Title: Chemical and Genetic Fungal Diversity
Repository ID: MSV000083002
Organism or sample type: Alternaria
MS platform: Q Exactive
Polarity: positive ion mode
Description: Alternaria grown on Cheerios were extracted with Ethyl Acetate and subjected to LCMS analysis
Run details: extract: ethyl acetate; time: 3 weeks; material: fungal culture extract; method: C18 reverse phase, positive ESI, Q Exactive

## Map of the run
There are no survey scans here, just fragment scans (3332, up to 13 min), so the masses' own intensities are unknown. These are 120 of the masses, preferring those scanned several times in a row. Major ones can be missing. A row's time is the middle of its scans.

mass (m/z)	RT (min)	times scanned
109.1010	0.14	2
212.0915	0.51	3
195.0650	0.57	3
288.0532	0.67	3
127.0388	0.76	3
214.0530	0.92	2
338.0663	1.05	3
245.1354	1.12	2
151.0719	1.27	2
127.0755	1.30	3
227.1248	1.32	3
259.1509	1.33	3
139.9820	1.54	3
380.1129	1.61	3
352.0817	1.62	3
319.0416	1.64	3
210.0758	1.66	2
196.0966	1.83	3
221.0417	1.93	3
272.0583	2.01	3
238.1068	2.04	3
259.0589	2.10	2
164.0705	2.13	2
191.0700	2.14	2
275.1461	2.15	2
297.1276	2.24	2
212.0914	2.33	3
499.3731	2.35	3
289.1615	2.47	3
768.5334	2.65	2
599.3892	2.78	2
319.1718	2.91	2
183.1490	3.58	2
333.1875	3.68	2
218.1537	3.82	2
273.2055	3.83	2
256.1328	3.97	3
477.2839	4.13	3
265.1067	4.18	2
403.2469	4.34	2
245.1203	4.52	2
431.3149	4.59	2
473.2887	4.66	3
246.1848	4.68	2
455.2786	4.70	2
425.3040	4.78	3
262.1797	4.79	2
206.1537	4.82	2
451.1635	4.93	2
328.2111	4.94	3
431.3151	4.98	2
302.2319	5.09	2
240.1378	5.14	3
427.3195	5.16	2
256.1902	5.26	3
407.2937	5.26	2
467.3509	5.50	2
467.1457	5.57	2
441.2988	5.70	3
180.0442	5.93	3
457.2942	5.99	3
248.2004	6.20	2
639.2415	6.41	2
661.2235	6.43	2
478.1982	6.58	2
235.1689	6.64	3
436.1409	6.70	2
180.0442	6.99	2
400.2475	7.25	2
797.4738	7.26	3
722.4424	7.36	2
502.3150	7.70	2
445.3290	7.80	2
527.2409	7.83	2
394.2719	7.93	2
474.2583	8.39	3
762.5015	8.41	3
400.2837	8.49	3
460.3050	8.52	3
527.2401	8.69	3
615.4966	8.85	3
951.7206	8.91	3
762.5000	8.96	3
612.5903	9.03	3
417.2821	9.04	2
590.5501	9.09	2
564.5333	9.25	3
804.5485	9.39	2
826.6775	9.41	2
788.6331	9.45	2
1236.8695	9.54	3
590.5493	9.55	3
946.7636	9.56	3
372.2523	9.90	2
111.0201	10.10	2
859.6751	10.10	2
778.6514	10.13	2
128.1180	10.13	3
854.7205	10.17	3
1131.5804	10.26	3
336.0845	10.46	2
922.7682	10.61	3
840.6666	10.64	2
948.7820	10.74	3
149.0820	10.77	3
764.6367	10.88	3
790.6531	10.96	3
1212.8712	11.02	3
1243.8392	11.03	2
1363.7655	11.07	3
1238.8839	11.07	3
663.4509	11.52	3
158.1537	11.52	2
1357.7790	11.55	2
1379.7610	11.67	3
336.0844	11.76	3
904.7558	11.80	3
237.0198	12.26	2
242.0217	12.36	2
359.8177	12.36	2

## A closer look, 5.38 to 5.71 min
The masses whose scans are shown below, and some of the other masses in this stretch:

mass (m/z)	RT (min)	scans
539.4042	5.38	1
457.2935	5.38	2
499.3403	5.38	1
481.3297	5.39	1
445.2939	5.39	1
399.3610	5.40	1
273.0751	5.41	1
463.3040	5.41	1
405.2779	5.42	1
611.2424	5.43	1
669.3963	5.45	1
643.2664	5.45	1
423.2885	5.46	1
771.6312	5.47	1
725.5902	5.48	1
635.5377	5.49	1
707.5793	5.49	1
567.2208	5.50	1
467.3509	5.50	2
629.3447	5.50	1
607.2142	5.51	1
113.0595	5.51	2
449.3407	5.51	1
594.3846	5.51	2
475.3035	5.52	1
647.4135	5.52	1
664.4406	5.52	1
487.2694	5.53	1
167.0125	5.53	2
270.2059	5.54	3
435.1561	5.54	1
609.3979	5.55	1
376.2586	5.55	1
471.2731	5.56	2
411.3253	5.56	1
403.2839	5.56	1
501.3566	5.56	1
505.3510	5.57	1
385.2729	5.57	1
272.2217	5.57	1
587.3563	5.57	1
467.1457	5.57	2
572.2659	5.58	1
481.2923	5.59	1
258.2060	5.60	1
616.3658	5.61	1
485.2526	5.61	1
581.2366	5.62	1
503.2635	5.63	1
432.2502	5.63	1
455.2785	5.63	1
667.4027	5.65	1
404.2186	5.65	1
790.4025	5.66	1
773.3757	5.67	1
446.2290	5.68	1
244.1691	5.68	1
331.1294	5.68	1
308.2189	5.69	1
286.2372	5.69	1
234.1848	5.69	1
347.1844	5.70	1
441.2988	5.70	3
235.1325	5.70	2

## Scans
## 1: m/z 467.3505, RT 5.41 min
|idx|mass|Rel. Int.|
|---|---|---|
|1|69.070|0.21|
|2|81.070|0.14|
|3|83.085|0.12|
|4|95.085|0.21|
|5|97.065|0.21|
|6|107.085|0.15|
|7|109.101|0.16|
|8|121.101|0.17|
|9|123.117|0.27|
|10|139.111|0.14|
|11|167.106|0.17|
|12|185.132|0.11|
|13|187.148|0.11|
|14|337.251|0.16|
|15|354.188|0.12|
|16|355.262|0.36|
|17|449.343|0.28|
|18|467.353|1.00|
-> The ion is C31H47O3+.
Peaks:
69.070 C5H9+
81.070 C6H9+
83.085 C6H11+
95.085 C7H11+
97.065 C6H9O+
107.085 C8H11+
109.101 C8H13+
121.101 C9H13+
123.117 C9H15+
139.111 C9H15O+
167.106 C10H15O2+
185.132 C14H17+
187.148 C14H19+
337.251 C24H33O+ (C7H14O2 lost)
355.262 C24H35O2+ (C7H12O lost)
467.353 C31H47O3+ (precursor)

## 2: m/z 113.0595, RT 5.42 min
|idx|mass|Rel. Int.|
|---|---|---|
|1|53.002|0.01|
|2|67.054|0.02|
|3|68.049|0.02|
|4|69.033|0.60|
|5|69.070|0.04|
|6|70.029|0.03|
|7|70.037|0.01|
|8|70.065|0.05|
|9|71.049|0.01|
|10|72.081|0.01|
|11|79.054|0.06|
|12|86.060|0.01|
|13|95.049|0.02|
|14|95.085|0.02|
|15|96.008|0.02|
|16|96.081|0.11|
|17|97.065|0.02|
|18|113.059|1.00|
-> The ion is C6H9O2+.
Peaks:
69.033 C4H5O+ (C2H4O lost)
69.070 C5H9+ (CO2 lost)
113.059 C6H9O2+ (precursor)
Chance of each structure for C6H10O3 [M+H-H2O]+:
0.39 (Hydroxyethyl)methacrylate, C=C(C)C(=O)OCCO
0.61 something else

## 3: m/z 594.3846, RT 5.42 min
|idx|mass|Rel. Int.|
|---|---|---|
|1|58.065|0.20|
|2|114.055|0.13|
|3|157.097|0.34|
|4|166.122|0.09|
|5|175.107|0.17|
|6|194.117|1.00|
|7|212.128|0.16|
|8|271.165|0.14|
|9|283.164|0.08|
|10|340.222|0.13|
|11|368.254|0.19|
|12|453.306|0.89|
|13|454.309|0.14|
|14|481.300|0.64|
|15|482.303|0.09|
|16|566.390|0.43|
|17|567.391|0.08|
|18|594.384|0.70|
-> Ion C30H52N5O7+, likely [M+H]+ of C30H51N5O7; structure open.
Peaks:
58.065 C3H8N+
114.055 C5H8NO2+
157.097 C7H13N2O2+
166.122 C10H16NO+
175.107 C7H15N2O3+
194.117 C11H16NO2+
212.128 C11H18NO3+
271.165 C13H23N2O4+
283.164 C14H23N2O4+
340.222 C17H30N3O4+
368.254 C19H34N3O4+
453.306 C23H41N4O5+ (C7H11NO2 lost)
481.300 C24H41N4O6+ (C6H11NO lost)
566.390 C29H52N5O6+ (CO lost)
594.384 C30H52N5O7+ (precursor)
Chance of each structure for C30H51N5O7 [M+H]+:
0.11 Destruxin B, CCC(C)C1N=C(O)C2CCCN2C(=O)C(CC(C)C)OC(=O)CCN=C(O)C(C)N(C)C(=O)C(C(C)C)N(C)C1=O
0.04 Bursaphelocide-B, CCC(C)C1N=C(O)C2CCCN2C(=O)C(C(C)CC)OC(=O)CCN=C(O)C(C)N(C)C(=O)C(C(C)C)N(C)C1=O
0.85 something else

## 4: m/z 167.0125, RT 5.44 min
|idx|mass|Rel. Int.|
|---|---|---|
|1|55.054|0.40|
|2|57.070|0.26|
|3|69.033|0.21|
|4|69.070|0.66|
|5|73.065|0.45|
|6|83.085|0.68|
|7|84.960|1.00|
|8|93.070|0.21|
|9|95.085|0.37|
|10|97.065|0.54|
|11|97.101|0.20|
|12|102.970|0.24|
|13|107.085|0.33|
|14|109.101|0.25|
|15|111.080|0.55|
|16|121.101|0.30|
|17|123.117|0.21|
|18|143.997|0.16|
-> Likely inorganic or metal-containing ion. A better scan would help confirm this.

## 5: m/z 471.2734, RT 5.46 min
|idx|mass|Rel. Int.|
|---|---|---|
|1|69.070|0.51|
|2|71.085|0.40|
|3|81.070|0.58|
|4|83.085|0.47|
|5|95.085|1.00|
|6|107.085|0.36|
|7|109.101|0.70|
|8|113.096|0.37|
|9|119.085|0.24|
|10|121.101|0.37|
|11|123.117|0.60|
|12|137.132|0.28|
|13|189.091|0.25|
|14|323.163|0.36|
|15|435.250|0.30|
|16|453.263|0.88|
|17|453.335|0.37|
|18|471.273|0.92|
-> Best ion formula, uncertain: C28H39O6+.
Peaks:
69.070 C5H9+
71.085 C5H11+
81.070 C6H9+
83.085 C6H11+
95.085 C7H11+
107.085 C8H11+
109.101 C8H13+
113.096 C7H13O+
119.085 C9H11+
121.101 C9H13+
123.117 C9H15+
137.132 C10H17+
189.091 C12H13O2+
323.163 C21H23O3+ (C7H16O3 lost)
453.263 C28H37O5+ (H2O lost)
471.273 C28H39O6+ (precursor)

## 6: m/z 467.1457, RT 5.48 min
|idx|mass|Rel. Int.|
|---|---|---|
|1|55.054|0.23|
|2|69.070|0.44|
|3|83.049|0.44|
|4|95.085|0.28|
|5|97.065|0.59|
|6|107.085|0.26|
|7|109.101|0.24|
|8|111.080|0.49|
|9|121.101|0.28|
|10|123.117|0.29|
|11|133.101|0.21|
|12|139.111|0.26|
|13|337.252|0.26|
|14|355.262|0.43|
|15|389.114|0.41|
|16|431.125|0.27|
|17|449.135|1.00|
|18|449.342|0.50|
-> Best ion formula, uncertain: C23H28ClO8+. A better scan would help confirm this.
Peaks:
55.054 C4H7+
69.070 C5H9+
83.049 C5H7O+
95.085 C7H11+
97.065 C6H9O+
107.085 C8H11+
109.101 C8H13+
111.080 C7H11O+
121.101 C9H13+
123.117 C9H15+
133.101 C10H13+
139.111 C9H15O+
389.114 C21H22ClO5+ (C2H6O3 lost)
431.125 C23H24ClO6+ (2 H2O lost)
449.135 C23H26ClO7+ (H2O lost)

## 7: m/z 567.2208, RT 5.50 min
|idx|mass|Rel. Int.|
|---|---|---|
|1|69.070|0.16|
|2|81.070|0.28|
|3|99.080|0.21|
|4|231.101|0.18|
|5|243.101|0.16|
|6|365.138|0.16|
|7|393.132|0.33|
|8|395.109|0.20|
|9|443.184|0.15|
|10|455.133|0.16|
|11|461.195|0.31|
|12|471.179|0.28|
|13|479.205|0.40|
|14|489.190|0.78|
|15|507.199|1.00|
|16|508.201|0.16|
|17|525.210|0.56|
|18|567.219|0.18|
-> The ion is C31H35O10+.
Peaks:
69.070 C5H9+
81.070 C6H9+
99.080 C6H11O+
231.101 C14H15O3+
243.101 C15H15O3+
365.138 C22H21O5+
393.132 C23H21O6+ (C8H14O4 lost)
443.184 C28H27O5+ (C3H8O5 lost)
455.133 C24H23O9+ (C7H12O lost)
461.195 C28H29O6+ (C3H6O4 lost)
471.179 C29H27O6+
479.205 C28H31O7+ (C3H4O3 lost)
489.190 C29H29O7+ (C2H6O3 lost)
507.199 C29H31O8+ (C2H4O2 lost)
525.210 C29H33O9+ (C2H2O lost)
567.219 C31H35O10+ (precursor)

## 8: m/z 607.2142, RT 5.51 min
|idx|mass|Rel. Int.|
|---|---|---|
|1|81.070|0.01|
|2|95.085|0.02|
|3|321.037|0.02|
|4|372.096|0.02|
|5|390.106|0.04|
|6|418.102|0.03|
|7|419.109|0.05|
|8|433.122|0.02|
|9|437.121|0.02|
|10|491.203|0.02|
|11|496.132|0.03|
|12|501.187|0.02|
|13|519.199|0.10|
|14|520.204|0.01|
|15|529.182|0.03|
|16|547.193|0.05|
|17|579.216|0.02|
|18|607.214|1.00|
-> Ion C31H36NaO11+, likely [M+Na]+ of C31H36O11; structure open.
Peaks:
81.070 C6H9+
95.085 C7H11+
321.037 C16H10NaO6+
372.096 C21H17NaO5+•
390.106 C21H19NaO6+•
418.102 C22H19NaO7+•
419.109 C22H20NaO7+ (C9H16O4 lost)
437.121 C22H22NaO8+ (C9H14O3 lost)
491.203 C27H32NaO7+ (C4H4O4 lost)
496.132 C24H25NaO10+•
501.187 C28H30NaO7+ (C3H6O4 lost)
529.182 C29H30NaO8+ (C2H6O3 lost)
547.193 C29H32NaO9+ (C2H4O2 lost)
607.214 C31H36NaO11+ (precursor)

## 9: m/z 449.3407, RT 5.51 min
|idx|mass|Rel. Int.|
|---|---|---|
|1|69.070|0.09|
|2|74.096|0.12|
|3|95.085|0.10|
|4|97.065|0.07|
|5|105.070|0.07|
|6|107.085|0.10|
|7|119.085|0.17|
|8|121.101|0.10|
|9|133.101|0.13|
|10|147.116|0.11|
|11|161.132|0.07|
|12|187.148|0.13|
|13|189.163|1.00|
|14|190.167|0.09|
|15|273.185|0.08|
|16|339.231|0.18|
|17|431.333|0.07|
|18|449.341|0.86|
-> Best ion formula, uncertain: C31H45O2+.
Peaks:
69.070 C5H9+
95.085 C7H11+
97.065 C6H9O+
105.070 C8H9+
107.085 C8H11+
119.085 C9H11+
121.101 C9H13+
133.101 C10H13+
147.116 C11H15+
161.132 C12H17+
187.148 C14H19+
189.163 C14H21+
273.185 C18H25O2+ (C13H20 lost)
339.231 C23H31O2+ (C8H14 lost)
449.341 C31H45O2+ (precursor)

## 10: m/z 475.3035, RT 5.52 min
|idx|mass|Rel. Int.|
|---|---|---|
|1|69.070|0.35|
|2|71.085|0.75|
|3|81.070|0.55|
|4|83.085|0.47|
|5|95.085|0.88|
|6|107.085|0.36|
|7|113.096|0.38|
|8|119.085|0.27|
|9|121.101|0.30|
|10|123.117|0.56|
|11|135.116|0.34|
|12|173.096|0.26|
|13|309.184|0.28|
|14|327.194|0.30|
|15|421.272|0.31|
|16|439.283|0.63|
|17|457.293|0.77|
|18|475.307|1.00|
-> The ion is C28H43O6+.
Peaks:
69.070 C5H9+
71.085 C5H11+
81.070 C6H9+
83.085 C6H11+
95.085 C7H11+
107.085 C8H11+
113.096 C7H13O+
119.085 C9H11+
121.101 C9H13+
123.117 C9H15+
135.116 C10H15+
173.096 C12H13O+
327.194 C21H27O3+ (C7H16O3 lost)
421.272 C28H37O3+ (3 H2O lost)
439.283 C28H39O4+ (2 H2O lost)
457.293 C28H41O5+ (H2O lost)
475.307 C28H43O6+ (precursor)

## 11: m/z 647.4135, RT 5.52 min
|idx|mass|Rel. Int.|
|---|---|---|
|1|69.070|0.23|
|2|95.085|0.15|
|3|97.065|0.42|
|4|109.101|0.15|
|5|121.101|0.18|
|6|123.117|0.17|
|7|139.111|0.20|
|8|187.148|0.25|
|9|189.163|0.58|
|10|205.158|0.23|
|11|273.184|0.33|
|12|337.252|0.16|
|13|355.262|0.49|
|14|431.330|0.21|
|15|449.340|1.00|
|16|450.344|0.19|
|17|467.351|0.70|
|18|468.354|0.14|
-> Ion C37H59O9+, likely [M+H]+ of C37H58O9; structure open.
Peaks:
69.070 C5H9+
95.085 C7H11+
97.065 C6H9O+
109.101 C8H13+
121.101 C9H13+
123.117 C9H15+
139.111 C9H15O+
187.148 C14H19+
189.163 C14H21+
205.158 C14H21O+
273.184 C18H25O2+
337.252 C24H33O+
355.262 C24H35O2+
449.340 C31H45O2+ (C6H14O7 lost)
467.351 C31H47O3+ (C6H12O6 lost)

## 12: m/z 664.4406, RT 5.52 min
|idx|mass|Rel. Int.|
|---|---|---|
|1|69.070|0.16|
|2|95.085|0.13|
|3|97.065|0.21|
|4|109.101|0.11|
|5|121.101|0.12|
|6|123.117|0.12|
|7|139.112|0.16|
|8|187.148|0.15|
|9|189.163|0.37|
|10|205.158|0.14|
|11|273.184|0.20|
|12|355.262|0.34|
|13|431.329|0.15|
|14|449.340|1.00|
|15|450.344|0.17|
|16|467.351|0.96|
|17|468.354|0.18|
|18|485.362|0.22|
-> Elutes with scan 11, and together they fit one molecule, C37H58O9, as [M+H]+ there and [M+NH4]+ here. The ion is then C37H62NO9+.
Peaks:
69.070 C5H9+
95.085 C7H11+
97.065 C6H9O+
109.101 C8H13+
121.101 C9H13+
123.117 C9H15+
139.112 C9H15O+
187.148 C14H19+
189.163 C14H21+
205.158 C14H21O+
273.184 C18H25O2+
355.262 C24H35O2+
467.351 C31H47O3+ (C6H15NO6 lost)
485.362 C31H49O4+ (C6H13NO5 lost)

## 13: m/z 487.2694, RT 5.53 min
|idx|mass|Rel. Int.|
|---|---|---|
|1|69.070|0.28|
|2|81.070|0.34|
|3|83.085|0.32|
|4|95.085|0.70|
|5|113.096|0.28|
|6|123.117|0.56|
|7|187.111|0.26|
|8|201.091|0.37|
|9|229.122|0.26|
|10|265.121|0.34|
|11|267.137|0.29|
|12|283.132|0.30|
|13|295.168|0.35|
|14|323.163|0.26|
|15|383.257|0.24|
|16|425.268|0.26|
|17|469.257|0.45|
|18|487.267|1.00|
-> Best ion formula, uncertain: C28H39O7+. A better scan would help confirm this.
Peaks:
69.070 C5H9+
81.070 C6H9+
83.085 C6H11+
95.085 C7H11+
113.096 C7H13O+
123.117 C9H15+
187.111 C13H15O+
201.091 C13H13O2+
229.122 C15H17O2+
265.121 C18H17O2+
267.137 C18H19O2+
283.132 C18H19O3+
295.168 C20H23O2+ (C8H16O5 lost)
323.163 C21H23O3+ (C7H16O4 lost)
383.257 C25H35O3+ (C3H4O4 lost)
425.268 C27H37O4+ (CH2O3 lost)
469.257 C28H37O6+ (H2O lost)
487.267 C28H39O7+ (precursor)
Chance of each structure for C28H38O7 [M+H]+:
0.19 Bongkrek acid, COC(CC=CC=CCCC=CCC(C)C=CC(=CC(=O)O)CC(=O)O)C(C)=CC=C(C)C(=O)O
0.81 something else

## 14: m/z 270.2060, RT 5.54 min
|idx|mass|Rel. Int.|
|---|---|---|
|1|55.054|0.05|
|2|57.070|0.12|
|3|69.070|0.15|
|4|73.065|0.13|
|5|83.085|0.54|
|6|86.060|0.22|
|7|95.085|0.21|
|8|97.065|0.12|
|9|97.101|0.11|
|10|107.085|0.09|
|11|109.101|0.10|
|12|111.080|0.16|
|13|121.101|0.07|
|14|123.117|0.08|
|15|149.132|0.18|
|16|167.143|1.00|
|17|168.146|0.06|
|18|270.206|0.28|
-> The ion is C15H28NO3+.
Peaks:
55.054 C4H7+
57.070 C4H9+
69.070 C5H9+
73.065 C4H9O+ (C11H19NO2 lost)
83.085 C6H11+ (C9H17NO3 lost)
86.060 C4H8NO+ (C11H20O2 lost)
95.085 C7H11+ (C8H17NO3 lost)
97.065 C6H9O+ (C9H19NO2 lost)
97.101 C7H13+ (C8H15NO3 lost)
107.085 C8H11+ (C7H17NO3 lost)
109.101 C8H13+ (C7H15NO3 lost)
111.080 C7H11O+ (C8H17NO2 lost)
121.101 C9H13+ (C6H15NO3 lost)
123.117 C9H15+ (C6H13NO3 lost)
149.132 C11H17+ (C4H11NO3 lost)
167.143 C11H19O+ (C4H9NO2 lost)
270.206 C15H28NO3+ (precursor)

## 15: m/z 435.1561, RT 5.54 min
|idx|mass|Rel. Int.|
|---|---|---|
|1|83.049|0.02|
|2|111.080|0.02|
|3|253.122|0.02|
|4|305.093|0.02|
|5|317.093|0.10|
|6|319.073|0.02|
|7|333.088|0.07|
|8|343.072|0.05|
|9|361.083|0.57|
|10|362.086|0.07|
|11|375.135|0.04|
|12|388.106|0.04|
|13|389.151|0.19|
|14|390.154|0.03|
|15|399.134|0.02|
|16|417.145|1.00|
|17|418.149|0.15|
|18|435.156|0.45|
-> Ion C23H28ClO6+, likely [M+H]+ of C23H27ClO6; structure open.
Peaks:
317.093 C18H18ClO3+ (C5H10O3 lost)
333.088 C18H18ClO4+ (C5H10O2 lost)
361.083 C19H18ClO5+ (C4H10O lost)
389.151 C22H26ClO4+ (CH2O2 lost)
417.145 C23H26ClO5+ (H2O lost)
435.156 C23H28ClO6+ (precursor)
Chance of each structure for C23H27ClO6 [M+H]+:
0.08 chaetomugilin D, CCC(C)C=CC1=CC2=C(Cl)C(=O)C3(C)OC4(O)C(C)C(C)OC(=O)C4C3C2=CO1
0.03 CCC(C)C=CC1=CC2=C(Cl)C(=O)C3OC4(O)C(C)C(C)OC(=O)C4(C)C3C2=CO1
0.89 something else

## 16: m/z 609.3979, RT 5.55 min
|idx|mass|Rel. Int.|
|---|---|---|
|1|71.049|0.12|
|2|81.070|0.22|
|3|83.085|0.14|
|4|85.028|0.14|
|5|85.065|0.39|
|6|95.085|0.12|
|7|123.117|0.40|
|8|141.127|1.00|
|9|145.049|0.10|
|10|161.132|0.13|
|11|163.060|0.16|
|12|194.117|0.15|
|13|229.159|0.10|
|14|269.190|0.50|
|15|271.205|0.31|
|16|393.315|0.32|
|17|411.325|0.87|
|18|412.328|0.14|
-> Ion C34H57O9+, likely [M+H]+ of C34H56O9; structure open.
Peaks:
71.049 C4H7O+
81.070 C6H9+
83.085 C6H11+
85.028 C4H5O2+
85.065 C5H9O+
95.085 C7H11+
123.117 C9H15+
141.127 C9H17O+
145.049 C6H9O4+
161.132 C12H17+
163.060 C6H11O5+
229.159 C16H21O+
269.190 C19H25O+
271.205 C19H27O+
411.325 C28H43O2+ (C6H14O7 lost)

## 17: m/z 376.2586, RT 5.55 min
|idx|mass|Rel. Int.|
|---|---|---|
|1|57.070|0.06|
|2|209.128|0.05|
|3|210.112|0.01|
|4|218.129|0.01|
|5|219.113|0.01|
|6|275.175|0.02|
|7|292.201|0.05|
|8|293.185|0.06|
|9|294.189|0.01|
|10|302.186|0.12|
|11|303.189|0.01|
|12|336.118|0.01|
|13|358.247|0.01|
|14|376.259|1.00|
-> Likely CC(C)(C)C(=O)Nc1cc(NC(=O)C(C)(C)C)cc(NC(=O)C(C)(C)C)c1 (C21H33N3O3, [M+H]+).
Peaks:
57.070 C4H9+
209.128 C11H17N2O2+ (C10H17NO lost)
210.112 C11H16NO3+ (C10H18N2 lost)
218.129 C12H16N3O+ (C9H18O2 lost)
219.113 C12H15N2O2+ (C9H19NO lost)
275.175 C16H23N2O2+ (C5H11NO lost)
292.201 C16H26N3O2+ (C5H8O lost)
293.185 C16H25N2O3+ (C5H9N lost)
302.186 C17H24N3O2+ (C4H10O lost)
358.247 C21H32N3O2+ (H2O lost)
376.259 C21H34N3O3+ (precursor)
Chance of each structure for C21H33N3O3 [M+H]+:
0.76 CC(C)(C)C(=O)Nc1cc(NC(=O)C(C)(C)C)cc(NC(=O)C(C)(C)C)c1
0.24 something else

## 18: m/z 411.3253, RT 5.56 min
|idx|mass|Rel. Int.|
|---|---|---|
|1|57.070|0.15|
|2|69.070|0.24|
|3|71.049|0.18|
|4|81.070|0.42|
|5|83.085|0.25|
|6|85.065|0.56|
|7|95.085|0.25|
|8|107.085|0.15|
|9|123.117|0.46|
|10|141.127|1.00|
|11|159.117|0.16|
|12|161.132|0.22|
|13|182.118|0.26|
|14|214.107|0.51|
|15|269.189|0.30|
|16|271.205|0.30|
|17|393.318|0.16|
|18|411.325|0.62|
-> Best ion formula, uncertain: C28H43O2+.
Peaks:
57.070 C4H9+
69.070 C5H9+
71.049 C4H7O+
81.070 C6H9+
83.085 C6H11+
85.065 C5H9O+
95.085 C7H11+
107.085 C8H11+
123.117 C9H15+
141.127 C9H17O+
159.117 C12H15+
161.132 C12H17+
269.189 C19H25O+ (C9H18O lost)
271.205 C19H27O+ (C9H16O lost)
411.325 C28H43O2+ (precursor)

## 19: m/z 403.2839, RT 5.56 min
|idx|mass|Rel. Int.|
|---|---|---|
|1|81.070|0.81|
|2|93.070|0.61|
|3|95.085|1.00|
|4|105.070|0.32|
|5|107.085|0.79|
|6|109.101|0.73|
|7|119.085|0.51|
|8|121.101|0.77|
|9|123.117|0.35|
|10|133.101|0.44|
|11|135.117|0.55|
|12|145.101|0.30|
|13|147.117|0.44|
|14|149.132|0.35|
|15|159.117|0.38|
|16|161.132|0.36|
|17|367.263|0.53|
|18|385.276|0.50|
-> Tentatively terpestacin, CC1=CCC2(C)C(=O)C(O)=C(C(C)CO)C2CC=C(C)C(O)CCC(C)=CCC1 (C25H38O4, [M+H]+).
Peaks:
81.070 C6H9+
93.070 C7H9+
95.085 C7H11+
105.070 C8H9+
107.085 C8H11+
109.101 C8H13+
119.085 C9H11+
121.101 C9H13+
123.117 C9H15+
133.101 C10H13+
135.117 C10H15+
145.101 C11H13+
147.117 C11H15+
149.132 C11H17+
159.117 C12H15+
161.132 C12H17+
367.263 C25H35O2+ (2 H2O lost)
Chance of each structure for C25H38O4 [M+H]+:
0.51 terpestacin, CC1=CCC2(C)C(=O)C(O)=C(C(C)CO)C2CC=C(C)C(O)CCC(C)=CCC1
0.49 something else

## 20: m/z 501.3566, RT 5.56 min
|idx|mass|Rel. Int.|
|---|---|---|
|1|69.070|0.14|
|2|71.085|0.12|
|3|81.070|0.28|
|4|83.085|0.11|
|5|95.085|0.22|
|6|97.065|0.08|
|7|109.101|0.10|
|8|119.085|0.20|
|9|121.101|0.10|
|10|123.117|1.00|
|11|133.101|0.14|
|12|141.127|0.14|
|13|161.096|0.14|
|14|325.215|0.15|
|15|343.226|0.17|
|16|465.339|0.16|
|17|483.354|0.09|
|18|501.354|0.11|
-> The ion is C31H49O5+.
Peaks:
69.070 C5H9+
71.085 C5H11+
81.070 C6H9+
83.085 C6H11+
95.085 C7H11+
97.065 C6H9O+
109.101 C8H13+
119.085 C9H11+
121.101 C9H13+
123.117 C9H15+
133.101 C10H13+
141.127 C9H17O+
161.096 C11H13O+
325.215 C22H29O2+ (C9H20O3 lost)
343.226 C22H31O3+ (C9H18O2 lost)
501.354 C31H49O5+ (precursor)

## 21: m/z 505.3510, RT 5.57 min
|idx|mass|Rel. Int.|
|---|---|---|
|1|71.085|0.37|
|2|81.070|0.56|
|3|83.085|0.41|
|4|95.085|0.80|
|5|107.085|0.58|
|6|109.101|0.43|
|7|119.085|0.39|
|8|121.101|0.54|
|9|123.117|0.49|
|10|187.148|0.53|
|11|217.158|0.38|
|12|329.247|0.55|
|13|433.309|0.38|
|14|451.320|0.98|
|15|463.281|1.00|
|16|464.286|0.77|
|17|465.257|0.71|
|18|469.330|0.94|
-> Ion C30H49O6+, likely [M+H]+ of C30H48O6; structure open.
Peaks:
71.085 C5H11+
81.070 C6H9+
83.085 C6H11+
95.085 C7H11+
107.085 C8H11+
109.101 C8H13+
119.085 C9H11+
121.101 C9H13+
123.117 C9H15+
187.148 C14H19+
217.158 C15H21O+
329.247 C22H33O2+ (C8H16O4 lost)
433.309 C30H41O2+
451.320 C30H43O3+ (3 H2O lost)
469.330 C30H45O4+ (2 H2O lost)

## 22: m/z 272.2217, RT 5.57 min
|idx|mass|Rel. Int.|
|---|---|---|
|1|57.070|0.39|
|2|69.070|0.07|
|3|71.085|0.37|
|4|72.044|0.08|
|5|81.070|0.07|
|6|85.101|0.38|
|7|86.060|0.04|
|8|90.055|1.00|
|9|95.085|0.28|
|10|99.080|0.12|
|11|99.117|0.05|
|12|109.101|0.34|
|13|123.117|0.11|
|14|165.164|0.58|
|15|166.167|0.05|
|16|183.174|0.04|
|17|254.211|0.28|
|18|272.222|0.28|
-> A weak lead: FA 12:0 amide of alanine, C15H29NO3, [M+H]+.
Peaks:
57.070 C4H9+
69.070 C5H9+
71.085 C5H11+
72.044 C3H6NO+
81.070 C6H9+ (C9H21NO3 lost)
85.101 C6H13+ (C9H17NO3 lost)
90.055 C3H8NO2+ (C12H22O lost)
95.085 C7H11+ (C8H19NO3 lost)
99.080 C6H11O+ (C9H19NO2 lost)
99.117 C7H15+ (C8H15NO3 lost)
109.101 C8H13+ (C7H17NO3 lost)
123.117 C9H15+ (C6H15NO3 lost)
165.164 C12H21+ (C3H9NO3 lost)
183.174 C12H23O+ (C3H7NO2 lost)
254.211 C15H28NO2+ (H2O lost)
272.222 C15H30NO3+ (precursor)

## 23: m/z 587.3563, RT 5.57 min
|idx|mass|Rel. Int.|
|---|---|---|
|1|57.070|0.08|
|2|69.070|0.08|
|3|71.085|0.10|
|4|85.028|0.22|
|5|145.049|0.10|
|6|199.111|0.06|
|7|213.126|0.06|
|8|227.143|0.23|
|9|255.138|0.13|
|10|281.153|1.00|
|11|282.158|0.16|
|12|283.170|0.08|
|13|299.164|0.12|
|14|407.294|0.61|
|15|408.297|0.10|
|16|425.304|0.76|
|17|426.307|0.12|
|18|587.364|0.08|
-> The ion is C34H51O8+.
Peaks:
57.070 C4H9+
69.070 C5H9+
71.085 C5H11+
85.028 C4H5O2+
145.049 C6H9O4+
199.111 C14H15O+
213.126 C15H17O+
227.143 C16H19O+
255.138 C17H19O2+
281.153 C19H21O2+
283.170 C19H23O2+
299.164 C19H23O3+
407.294 C28H39O2+ (C6H12O6 lost)
425.304 C28H41O3+ (C6H10O5 lost)
587.364 C34H51O8+ (precursor)

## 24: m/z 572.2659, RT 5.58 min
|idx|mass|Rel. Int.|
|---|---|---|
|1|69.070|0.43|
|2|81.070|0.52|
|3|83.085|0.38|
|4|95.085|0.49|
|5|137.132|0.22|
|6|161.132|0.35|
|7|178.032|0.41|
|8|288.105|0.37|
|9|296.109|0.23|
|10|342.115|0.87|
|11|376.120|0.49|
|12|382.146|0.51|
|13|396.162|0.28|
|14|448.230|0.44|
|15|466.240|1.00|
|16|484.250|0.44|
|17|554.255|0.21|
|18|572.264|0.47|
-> Losses from the precursor: H2O to 554.255. By mass alone: 161.132 C12H17+, 137.132 C10H17+, 95.085 C7H11+, 83.085 C6H11+, 81.070 C6H9+, 69.070 C5H9+. Formula candidates: C25H43NNaO12+, score 0.25; C31H42NO7S+, score 0.18. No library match.

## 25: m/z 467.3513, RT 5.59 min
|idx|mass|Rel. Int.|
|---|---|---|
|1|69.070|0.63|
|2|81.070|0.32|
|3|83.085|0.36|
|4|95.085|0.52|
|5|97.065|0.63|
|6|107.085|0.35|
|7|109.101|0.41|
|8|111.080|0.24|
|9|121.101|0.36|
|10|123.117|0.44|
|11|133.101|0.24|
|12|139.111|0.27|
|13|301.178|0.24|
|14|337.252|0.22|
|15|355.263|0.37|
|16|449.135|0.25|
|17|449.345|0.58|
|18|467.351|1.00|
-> The ion is C31H47O3+.
Peaks:
69.070 C5H9+
81.070 C6H9+
83.085 C6H11+
95.085 C7H11+
97.065 C6H9O+
107.085 C8H11+
109.101 C8H13+
111.080 C7H11O+
121.101 C9H13+
123.117 C9H15+
133.101 C10H13+
139.111 C9H15O+
301.178 C19H25O3+ (C12H22 lost)
337.252 C24H33O+ (C7H14O2 lost)
355.263 C24H35O2+ (C7H12O lost)
467.351 C31H47O3+ (precursor)

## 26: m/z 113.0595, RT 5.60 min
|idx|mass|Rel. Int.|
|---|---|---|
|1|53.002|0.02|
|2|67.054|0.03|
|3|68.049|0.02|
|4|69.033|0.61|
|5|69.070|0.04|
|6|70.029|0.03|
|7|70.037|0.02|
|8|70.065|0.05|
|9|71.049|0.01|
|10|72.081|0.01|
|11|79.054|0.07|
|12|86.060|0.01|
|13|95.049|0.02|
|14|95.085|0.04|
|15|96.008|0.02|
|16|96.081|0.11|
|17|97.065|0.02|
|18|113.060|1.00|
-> Tentatively (Hydroxyethyl)methacrylate, C=C(C)C(=O)OCCO (C6H10O3, [M+H-H2O]+).
Peaks:
67.054 C5H7+ (CH2O2 lost)
69.033 C4H5O+ (C2H4O lost)
69.070 C5H9+ (CO2 lost)
113.060 C6H9O2+ (precursor)
Chance of each structure for C6H10O3 [M+H-H2O]+:
0.67 (Hydroxyethyl)methacrylate, C=C(C)C(=O)OCCO
0.33 something else

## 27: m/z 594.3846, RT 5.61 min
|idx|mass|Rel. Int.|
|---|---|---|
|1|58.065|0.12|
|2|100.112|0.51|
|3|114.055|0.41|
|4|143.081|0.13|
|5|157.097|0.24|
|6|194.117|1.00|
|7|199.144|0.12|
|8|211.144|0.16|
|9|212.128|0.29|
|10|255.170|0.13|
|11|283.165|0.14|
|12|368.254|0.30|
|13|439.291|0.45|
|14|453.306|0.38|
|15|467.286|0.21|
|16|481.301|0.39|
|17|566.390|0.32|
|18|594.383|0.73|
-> Ion C30H52N5O7+, likely [M+H]+ of C30H51N5O7; structure open.
Peaks:
58.065 C3H8N+
100.112 C6H14N+
114.055 C5H8NO2+
143.081 C6H11N2O2+
157.097 C7H13N2O2+
194.117 C11H16NO2+
199.144 C10H19N2O2+
211.144 C11H19N2O2+
212.128 C11H18NO3+
255.170 C13H23N2O3+
283.165 C14H23N2O4+
368.254 C19H34N3O4+
439.291 C22H39N4O5+ (C8H13NO2 lost)
453.306 C23H41N4O5+ (C7H11NO2 lost)
467.286 C23H39N4O6+ (C7H13NO lost)
481.301 C24H41N4O6+ (C6H11NO lost)
566.390 C29H52N5O6+ (CO lost)
594.383 C30H52N5O7+ (precursor)
Chance of each structure for C30H51N5O7 [M+H]+:
0.10 Destruxin B, CCC(C)C1N=C(O)C2CCCN2C(=O)C(CC(C)C)OC(=O)CCN=C(O)C(C)N(C)C(=O)C(C(C)C)N(C)C1=O
0.05 Bursaphelocide-B, CCC(C)C1N=C(O)C2CCCN2C(=O)C(C(C)CC)OC(=O)CCN=C(O)C(C)N(C)C(=O)C(C(C)C)N(C)C1=O
0.85 something else

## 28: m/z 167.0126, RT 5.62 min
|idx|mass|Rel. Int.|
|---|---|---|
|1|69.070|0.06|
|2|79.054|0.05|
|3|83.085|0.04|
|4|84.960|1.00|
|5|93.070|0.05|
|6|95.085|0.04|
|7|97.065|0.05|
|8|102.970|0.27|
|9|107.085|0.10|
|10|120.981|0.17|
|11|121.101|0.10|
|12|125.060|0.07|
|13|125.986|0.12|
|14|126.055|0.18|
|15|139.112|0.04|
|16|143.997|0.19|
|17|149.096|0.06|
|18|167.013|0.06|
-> Reads as calcium adduct ion (CaC5H7N2O2+).

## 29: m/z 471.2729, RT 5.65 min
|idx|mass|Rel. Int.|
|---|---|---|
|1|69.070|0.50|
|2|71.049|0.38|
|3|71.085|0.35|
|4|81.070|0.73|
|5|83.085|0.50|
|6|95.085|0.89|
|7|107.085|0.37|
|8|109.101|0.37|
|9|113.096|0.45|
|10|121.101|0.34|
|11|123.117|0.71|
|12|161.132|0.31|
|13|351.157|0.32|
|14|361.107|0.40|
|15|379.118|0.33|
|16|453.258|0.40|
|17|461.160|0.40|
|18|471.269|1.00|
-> Formula candidates: C28H39O6+, score 0.56. Under C28H39O6+: fragments: 161.132 C12H17+, 123.117 C9H15+, 121.101 C9H13+, 113.096 C7H13O+, 109.101 C8H13+, 107.085 C8H11+, 95.085 C7H11+, 83.085 C6H11+, 81.070 C6H9+, 71.085 C5H11+, 71.049 C4H7O+, 69.070 C5H9+. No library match. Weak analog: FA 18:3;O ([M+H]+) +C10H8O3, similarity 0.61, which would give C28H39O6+.

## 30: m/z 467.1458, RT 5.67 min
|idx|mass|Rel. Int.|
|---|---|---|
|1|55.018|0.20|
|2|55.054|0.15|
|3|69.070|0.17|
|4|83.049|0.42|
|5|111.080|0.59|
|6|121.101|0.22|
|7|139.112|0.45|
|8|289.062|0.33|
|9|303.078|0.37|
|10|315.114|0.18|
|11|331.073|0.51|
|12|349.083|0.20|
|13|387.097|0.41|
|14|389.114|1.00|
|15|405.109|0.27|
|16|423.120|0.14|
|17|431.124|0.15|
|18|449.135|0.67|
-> Ion C23H28ClO8+, likely [M+H]+ of C23H27ClO8; structure open.
Peaks:
55.018 C3H3O+
55.054 C4H7+
69.070 C5H9+
83.049 C5H7O+
111.080 C7H11O+
121.101 C9H13+
139.112 C9H15O+
289.062 C16H14ClO3+ (C7H14O5 lost)
303.078 C17H16ClO3+ (C6H12O5 lost)
315.114 C19H20ClO2+ (C4H8O6 lost)
331.073 C18H16ClO4+ (C5H12O4 lost)
349.083 C18H18ClO5+ (C5H10O3 lost)
389.114 C21H22ClO5+ (C2H6O3 lost)
405.109 C21H22ClO6+ (C2H6O2 lost)
423.120 C21H24ClO7+ (C2H4O lost)
431.124 C23H24ClO6+ (2 H2O lost)
449.135 C23H26ClO7+ (H2O lost)

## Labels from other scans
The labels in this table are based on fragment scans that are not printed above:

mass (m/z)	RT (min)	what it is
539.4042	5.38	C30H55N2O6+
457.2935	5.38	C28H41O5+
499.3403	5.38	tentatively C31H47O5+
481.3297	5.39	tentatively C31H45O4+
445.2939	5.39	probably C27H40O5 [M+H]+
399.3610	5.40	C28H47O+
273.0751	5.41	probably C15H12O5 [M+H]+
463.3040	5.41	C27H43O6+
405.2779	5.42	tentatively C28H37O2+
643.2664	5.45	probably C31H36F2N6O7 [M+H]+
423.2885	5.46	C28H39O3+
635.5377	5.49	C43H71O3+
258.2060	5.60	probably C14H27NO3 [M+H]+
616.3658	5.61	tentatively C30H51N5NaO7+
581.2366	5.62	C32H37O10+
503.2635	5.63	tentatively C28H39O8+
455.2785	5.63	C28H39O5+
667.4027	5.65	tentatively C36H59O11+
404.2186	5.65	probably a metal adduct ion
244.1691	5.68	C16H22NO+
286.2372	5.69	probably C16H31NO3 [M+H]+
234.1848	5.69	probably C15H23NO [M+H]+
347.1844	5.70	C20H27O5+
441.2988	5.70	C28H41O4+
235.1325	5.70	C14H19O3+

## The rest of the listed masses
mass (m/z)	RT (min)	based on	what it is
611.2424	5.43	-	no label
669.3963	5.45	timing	probably [M+Na]+ of the molecule that gives 647.4135 (C37H58O9)
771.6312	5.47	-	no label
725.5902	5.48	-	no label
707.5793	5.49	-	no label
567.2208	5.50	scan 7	C31H35O10+
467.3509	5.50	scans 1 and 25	C31H47O3+
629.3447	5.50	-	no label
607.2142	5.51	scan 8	probably C31H36O11 [M+Na]+
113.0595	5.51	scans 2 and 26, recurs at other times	tentatively (Hydroxyethyl)methacrylate, C6H10O3 [M+H-H2O]+, usually a lab contaminant (perhaps background, or a peak's tail)
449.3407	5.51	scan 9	tentatively C31H45O2+
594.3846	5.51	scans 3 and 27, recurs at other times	probably C30H51N5O7 [M+H]+ (perhaps background, or a peak's tail)
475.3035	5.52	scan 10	C28H43O6+
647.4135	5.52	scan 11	probably C37H58O9 [M+H]+
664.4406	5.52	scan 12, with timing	probably [M+NH4]+ of the molecule that gives 647.4135 (C37H58O9)
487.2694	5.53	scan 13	tentatively C28H39O7+
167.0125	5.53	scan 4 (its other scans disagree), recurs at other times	probably an inorganic or metal-containing ion (perhaps background, or a peak's tail)
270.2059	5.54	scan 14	C15H28NO3+
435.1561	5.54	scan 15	probably C23H27ClO6 [M+H]+
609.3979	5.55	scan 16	probably C34H56O9 [M+H]+
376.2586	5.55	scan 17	likely CC(C)(C)C(=O)Nc1cc(NC(=O)C(C)(C)C)cc(NC(=O)C(C)(C)C)c1, C21H33N3O3 [M+H]+, usually a lab contaminant
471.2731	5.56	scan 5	tentatively C28H39O6+
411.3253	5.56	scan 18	tentatively C28H43O2+
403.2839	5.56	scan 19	tentatively terpestacin, C25H38O4 [M+H]+
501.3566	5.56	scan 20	C31H49O5+
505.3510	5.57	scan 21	probably C30H48O6 [M+H]+
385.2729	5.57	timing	probably [M+H-H2O]+ of the molecule that gives 403.2839 (tentatively terpestacin)
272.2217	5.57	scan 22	tentatively FA 12:0 amide of alanine, C15H29NO3 [M+H]+
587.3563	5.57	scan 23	C34H51O8+
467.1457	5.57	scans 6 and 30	probably C23H27ClO8 [M+H]+
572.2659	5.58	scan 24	no label
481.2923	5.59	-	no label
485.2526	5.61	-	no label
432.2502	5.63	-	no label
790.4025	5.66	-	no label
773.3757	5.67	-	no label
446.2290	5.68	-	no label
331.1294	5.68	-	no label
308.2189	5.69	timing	probably [M+Na]+ of the molecule that gives 286.2372 (C16H31NO3)

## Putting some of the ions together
- At 5.52 min, 3 masses probably come from one molecule, C37H58O9: 647.4135 [M+H]+, 669.3963 [M+Na]+ and 664.4406 [M+NH4]+.
- At 5.56 min, 2 masses probably come from one molecule, tentatively terpestacin (C25H38O4): 403.2839 [M+H]+ and 385.2729 [M+H-H2O]+.
- At 5.69 min, 2 masses probably come from one molecule, C16H31NO3: 286.2372 [M+H]+ and 308.2189 [M+Na]+.